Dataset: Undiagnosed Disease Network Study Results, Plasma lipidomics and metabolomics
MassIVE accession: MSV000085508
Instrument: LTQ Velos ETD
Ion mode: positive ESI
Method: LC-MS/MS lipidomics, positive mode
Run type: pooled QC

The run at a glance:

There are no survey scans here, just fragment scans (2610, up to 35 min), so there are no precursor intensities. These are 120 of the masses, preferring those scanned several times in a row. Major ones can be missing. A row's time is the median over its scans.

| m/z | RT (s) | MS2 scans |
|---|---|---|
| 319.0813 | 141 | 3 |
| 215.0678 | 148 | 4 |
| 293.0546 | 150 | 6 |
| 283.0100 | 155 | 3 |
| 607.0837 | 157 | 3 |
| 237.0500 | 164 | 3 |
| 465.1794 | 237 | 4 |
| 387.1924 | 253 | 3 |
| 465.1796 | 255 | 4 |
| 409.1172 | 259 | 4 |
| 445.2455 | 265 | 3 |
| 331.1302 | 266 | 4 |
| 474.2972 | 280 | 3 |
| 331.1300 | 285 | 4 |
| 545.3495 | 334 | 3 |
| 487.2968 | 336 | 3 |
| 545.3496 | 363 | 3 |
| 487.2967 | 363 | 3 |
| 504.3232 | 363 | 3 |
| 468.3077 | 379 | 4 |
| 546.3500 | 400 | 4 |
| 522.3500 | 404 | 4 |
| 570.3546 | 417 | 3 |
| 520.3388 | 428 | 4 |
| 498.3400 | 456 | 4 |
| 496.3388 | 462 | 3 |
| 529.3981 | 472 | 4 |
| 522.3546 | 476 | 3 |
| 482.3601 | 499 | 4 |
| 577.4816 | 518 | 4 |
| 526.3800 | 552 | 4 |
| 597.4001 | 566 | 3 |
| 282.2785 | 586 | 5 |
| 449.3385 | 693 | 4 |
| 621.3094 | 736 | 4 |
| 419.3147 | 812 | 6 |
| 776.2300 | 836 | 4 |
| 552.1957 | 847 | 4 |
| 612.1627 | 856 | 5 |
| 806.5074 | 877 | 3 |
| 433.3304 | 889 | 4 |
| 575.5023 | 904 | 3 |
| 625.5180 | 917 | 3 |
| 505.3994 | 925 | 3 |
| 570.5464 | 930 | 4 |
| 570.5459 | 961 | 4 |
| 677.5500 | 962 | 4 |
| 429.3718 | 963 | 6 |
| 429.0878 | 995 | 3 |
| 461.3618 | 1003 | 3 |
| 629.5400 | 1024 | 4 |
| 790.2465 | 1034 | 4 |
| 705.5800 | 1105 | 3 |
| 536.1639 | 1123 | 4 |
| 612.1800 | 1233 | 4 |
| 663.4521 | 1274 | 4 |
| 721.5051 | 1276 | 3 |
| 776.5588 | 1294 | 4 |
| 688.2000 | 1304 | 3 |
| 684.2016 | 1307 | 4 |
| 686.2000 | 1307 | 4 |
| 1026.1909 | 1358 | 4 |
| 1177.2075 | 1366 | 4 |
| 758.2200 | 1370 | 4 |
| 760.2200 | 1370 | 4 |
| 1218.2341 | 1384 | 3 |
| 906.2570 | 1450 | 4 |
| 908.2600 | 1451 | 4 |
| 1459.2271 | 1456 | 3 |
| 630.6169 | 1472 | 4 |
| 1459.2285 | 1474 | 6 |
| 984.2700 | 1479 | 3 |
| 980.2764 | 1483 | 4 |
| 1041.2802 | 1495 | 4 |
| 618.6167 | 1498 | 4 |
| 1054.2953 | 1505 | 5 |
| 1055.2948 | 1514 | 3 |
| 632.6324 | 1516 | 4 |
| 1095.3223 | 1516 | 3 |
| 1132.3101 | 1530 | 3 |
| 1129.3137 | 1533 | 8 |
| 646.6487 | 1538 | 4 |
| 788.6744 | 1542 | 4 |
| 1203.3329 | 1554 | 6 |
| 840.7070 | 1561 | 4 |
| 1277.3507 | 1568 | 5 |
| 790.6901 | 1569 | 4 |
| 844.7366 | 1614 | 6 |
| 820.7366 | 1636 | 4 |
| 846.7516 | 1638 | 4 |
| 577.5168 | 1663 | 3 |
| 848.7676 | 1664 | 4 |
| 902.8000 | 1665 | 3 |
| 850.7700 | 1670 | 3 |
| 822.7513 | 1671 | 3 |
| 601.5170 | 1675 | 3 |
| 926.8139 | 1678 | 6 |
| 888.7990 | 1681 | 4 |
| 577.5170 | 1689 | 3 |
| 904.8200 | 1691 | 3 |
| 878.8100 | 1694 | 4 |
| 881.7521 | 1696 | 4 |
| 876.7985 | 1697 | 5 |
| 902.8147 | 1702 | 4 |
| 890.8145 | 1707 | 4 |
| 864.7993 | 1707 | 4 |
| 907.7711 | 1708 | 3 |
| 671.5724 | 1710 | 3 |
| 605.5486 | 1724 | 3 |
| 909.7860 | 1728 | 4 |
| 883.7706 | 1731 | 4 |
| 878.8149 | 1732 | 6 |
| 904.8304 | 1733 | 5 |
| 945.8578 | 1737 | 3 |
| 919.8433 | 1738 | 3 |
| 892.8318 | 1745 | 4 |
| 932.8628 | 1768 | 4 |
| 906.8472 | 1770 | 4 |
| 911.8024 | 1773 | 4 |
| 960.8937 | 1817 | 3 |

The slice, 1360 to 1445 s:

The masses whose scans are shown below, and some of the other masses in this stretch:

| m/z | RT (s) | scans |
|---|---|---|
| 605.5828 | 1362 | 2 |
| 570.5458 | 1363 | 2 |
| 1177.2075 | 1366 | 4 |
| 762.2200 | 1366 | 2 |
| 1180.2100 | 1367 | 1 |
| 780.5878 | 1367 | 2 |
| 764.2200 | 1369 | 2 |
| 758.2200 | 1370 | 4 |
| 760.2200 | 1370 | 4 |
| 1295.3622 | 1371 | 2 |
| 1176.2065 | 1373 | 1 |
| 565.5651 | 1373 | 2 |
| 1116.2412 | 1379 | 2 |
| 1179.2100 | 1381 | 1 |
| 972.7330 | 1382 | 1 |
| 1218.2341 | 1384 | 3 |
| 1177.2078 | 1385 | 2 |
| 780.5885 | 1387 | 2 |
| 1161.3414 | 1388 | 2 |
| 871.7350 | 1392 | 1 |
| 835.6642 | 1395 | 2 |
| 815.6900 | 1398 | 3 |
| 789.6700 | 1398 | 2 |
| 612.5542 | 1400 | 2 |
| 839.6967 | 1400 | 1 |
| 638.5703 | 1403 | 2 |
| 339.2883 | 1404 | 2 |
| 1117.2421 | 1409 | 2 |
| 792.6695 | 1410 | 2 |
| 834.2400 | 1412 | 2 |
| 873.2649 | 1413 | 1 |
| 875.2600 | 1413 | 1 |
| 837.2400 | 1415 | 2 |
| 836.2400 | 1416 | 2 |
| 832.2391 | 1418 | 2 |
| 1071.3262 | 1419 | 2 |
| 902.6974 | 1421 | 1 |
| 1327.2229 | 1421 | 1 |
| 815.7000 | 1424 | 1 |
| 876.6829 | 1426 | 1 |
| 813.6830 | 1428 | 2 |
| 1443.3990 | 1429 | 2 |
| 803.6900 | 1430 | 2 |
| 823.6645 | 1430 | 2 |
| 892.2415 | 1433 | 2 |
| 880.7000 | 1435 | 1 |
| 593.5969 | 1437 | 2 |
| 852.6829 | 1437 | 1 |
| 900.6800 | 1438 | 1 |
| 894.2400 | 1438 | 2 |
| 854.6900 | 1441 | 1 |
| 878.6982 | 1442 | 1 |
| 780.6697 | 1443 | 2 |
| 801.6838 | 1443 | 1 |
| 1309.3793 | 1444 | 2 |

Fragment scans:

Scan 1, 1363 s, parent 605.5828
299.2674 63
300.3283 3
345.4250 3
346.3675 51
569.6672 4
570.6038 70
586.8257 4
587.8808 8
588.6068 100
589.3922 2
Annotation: Reads as inorganic or metal-containing ion. This scan alone may not settle the call.

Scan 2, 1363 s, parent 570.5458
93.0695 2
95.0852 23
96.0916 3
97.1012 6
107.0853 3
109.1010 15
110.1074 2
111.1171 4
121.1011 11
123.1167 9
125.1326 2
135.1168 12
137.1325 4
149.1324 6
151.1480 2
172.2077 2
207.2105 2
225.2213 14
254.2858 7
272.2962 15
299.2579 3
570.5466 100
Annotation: Low-mass fragments fit 151.1480 C11H19+, 149.1324 C11H17+, 137.1325 C10H17+, 135.1168 C10H15+, 125.1326 C9H17+, 123.1167 C9H15+, 121.1011 C9H13+, 111.1171 C8H15+, 109.1010 C8H13+, 107.0853 C8H11+, 97.1012 C7H13+, 95.0852 C7H11+, 93.0695 C7H9+.

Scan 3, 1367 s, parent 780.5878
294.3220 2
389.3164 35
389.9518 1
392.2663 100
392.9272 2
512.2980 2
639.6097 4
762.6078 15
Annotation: Tentative composition C45H83NO7P+.

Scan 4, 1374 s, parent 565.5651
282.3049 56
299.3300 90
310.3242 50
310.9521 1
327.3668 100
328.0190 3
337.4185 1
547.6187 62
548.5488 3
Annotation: Composition C36H73N2O2+; not identified further. This scan alone may not settle the call.

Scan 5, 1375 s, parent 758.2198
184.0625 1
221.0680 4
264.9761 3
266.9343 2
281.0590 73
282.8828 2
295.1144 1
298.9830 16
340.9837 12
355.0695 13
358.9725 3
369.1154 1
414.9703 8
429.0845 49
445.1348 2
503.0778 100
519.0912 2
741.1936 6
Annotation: Reads as siloxane background ion. This scan alone may not settle the call.

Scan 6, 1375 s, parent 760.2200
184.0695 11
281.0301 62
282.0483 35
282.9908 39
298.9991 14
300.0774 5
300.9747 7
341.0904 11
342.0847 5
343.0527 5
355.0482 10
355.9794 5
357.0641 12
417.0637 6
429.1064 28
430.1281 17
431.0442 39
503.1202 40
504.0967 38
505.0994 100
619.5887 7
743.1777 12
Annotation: Reads as siloxane background ion. This scan alone may not settle the call.

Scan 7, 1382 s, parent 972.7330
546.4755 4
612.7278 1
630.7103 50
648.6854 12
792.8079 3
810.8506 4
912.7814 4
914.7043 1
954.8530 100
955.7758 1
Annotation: Tentative composition C54H102NO13+. This scan alone may not settle the call. Much of the strong signal is not assigned to this ion.

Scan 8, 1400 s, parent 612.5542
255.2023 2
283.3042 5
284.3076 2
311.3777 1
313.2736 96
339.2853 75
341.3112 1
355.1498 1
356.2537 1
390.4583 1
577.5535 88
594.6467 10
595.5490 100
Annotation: Tentative composition C37H74NO5+.

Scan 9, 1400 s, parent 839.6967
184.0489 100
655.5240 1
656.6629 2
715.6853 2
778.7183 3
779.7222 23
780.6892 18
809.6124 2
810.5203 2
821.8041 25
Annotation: Likely the lipid SM 44:3;O2 (C49H95N2O6P, [M+H]+). This scan alone may not settle the call.

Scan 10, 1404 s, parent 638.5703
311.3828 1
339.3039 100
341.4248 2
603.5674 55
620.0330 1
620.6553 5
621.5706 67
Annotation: Composition C39H76NO5+; not identified further. Likely class: Glycerolipids. This scan alone may not settle the call.
Annotated peaks: 339.3039 = C25H39+

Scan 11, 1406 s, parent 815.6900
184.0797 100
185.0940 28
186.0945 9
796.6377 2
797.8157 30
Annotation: Tentative composition C47H94N2O6P+. What was isolated is the M+2 isotope of that ion.

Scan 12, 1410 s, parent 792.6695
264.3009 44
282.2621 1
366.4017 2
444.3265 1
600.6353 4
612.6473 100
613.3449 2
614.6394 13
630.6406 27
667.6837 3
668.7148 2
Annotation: Composition C48H90NO7+; not identified further. This scan alone may not settle the call.

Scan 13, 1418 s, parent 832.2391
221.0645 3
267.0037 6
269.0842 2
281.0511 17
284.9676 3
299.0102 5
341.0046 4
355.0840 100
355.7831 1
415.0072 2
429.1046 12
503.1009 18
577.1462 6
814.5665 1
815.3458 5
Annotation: Reads as siloxane background ion. This scan alone may not settle the call.

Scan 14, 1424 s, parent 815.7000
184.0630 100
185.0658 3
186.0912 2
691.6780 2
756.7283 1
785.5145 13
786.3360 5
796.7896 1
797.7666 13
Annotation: Tentative composition C47H96N2O6P+. This scan alone may not settle the call.

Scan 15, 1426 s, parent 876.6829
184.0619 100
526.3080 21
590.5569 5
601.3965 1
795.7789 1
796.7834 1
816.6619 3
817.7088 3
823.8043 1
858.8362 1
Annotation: Tentative composition C52H95NO7P+. This scan alone may not settle the call.

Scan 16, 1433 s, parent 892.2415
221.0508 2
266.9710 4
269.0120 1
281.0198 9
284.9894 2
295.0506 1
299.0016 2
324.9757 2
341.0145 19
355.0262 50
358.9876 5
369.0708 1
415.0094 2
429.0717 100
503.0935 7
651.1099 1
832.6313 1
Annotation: Reads as siloxane background ion. This scan alone may not settle the call.

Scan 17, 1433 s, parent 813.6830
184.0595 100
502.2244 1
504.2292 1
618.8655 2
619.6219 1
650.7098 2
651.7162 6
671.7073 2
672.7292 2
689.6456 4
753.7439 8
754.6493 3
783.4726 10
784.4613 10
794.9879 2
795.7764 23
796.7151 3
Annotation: Tentative composition C47H94N2O6P+. This scan alone may not settle the call.

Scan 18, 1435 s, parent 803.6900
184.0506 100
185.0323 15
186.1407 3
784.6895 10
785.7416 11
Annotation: Tentative composition C46H94N2O6P+. What was isolated is the M+2 isotope of that ion.

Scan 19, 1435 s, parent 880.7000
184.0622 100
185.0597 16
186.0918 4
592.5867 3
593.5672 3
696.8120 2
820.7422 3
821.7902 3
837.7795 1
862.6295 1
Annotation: Tentative composition C52H97NO7P+. What was isolated is the M+2 isotope of that ion.

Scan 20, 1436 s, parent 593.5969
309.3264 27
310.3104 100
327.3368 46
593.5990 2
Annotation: [M+H]+ of C38H76N2O2; probably CCCCCCCCCCCCCCCCCC(=O)NCCNC(=O)CCCCCCCCCCCCCCCCC or a near isomer. Likely class: Fatty Acyls.
Annotated peaks: 309.3264 = C20H41N2+; 310.3104 = C20H40NO+; 327.3368 = C20H43N2O+; 593.5990 = C38H77N2O2+ (precursor)

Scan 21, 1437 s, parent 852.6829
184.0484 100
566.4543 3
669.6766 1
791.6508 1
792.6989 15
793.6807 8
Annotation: Likely the lipid PC O-42:4 (C50H94NO7P, [M+H]+). This scan alone may not settle the call.
Annotated peaks: 793.6807 = C49H94O5P+ (loss of CHNO2)

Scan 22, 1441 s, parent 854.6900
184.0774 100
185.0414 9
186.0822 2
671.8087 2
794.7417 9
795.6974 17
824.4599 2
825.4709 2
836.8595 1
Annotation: Tentative composition C50H95NO7P+. What was isolated is the M+2 isotope of that ion.

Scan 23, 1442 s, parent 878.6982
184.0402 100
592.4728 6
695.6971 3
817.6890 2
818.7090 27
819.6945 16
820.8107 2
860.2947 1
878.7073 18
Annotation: Tentative composition C52H97NO7P+. This scan alone may not settle the call.

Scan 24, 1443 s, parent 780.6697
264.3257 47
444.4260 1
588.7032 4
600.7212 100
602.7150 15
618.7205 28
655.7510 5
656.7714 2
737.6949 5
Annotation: Composition C47H90NO7+; not identified further. This scan alone may not settle the call. Much of the strong signal is not assigned to this ion.

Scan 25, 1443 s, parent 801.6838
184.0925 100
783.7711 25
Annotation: Tentative composition C46H94N2O6P+. This scan alone may not settle the call. Much of the strong signal is not assigned to this ion.

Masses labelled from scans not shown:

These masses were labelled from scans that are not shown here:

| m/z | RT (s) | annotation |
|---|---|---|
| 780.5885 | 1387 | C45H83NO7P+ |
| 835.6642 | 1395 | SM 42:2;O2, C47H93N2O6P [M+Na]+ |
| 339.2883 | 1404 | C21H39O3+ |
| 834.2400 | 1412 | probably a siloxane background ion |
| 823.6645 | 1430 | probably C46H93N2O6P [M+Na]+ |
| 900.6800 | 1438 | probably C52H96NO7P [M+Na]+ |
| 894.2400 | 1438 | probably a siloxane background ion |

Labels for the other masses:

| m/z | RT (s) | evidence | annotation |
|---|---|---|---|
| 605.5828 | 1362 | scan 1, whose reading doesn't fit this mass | not assigned |
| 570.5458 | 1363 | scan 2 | not assigned |
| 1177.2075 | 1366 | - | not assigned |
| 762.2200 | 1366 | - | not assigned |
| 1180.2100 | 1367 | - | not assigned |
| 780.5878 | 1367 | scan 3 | tentatively C45H83NO7P+ |
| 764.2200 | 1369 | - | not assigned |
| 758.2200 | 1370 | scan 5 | probably a siloxane background ion |
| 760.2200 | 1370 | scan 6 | probably a siloxane background ion |
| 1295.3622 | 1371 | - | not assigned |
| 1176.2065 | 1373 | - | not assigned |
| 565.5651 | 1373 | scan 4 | probably C36H73N2O2+ |
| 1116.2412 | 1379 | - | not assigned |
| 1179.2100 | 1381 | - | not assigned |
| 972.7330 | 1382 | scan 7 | tentatively C54H102NO13+ (the spectrum may be mixed) |
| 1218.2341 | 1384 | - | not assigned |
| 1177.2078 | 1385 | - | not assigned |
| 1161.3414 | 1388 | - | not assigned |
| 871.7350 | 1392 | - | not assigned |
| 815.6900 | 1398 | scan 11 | perhaps an isotope peak of C47H94N2O6P+ |
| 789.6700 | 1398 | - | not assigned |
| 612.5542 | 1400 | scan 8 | tentatively C37H74NO5+ |
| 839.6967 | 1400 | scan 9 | likely SM 44:3;O2, C49H95N2O6P [M+H]+ |
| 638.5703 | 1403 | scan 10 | probably C39H76NO5+ |
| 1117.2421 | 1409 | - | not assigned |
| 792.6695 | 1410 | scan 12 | probably C48H90NO7+ |
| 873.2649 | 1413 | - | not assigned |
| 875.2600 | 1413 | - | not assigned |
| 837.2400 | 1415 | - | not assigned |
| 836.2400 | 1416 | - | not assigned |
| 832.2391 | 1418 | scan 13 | probably a siloxane background ion |
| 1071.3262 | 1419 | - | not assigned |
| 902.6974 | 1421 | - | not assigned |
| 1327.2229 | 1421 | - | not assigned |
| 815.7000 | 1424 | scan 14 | tentatively C47H96N2O6P+ |
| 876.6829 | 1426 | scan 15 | tentatively C52H95NO7P+ |
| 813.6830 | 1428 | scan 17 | tentatively C47H94N2O6P+ |
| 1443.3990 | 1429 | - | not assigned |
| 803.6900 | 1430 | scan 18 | perhaps an isotope peak of C46H94N2O6P+ |
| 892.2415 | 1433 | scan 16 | probably a siloxane background ion |
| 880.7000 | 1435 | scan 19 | perhaps an isotope peak of C52H97NO7P+ |
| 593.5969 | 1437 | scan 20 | likely CCCCCCCCCCCCCCCCCC(=O)NCCNC(=O)CCCCCCCCCCCCCCCCC or an isomer, C38H76N2O2 [M+H]+, usually a lab contaminant |
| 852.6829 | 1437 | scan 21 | likely PC O-42:4, C50H94NO7P [M+H]+ |
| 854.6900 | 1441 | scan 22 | perhaps an isotope peak of C50H95NO7P+ |
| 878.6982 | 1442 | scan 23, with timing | probably [M+H]+ of the molecule that gives 900.6800 (C52H96NO7P) |
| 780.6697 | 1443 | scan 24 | probably C47H90NO7+ (the spectrum may be mixed) |
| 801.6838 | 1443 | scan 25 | tentatively C46H94N2O6P+ (the spectrum may be mixed) |
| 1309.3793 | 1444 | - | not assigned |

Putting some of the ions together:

- At 1438 s, 2 masses probably come from one molecule, C52H96NO7P: 900.6800 [M+Na]+ and 878.6982 [M+H]+.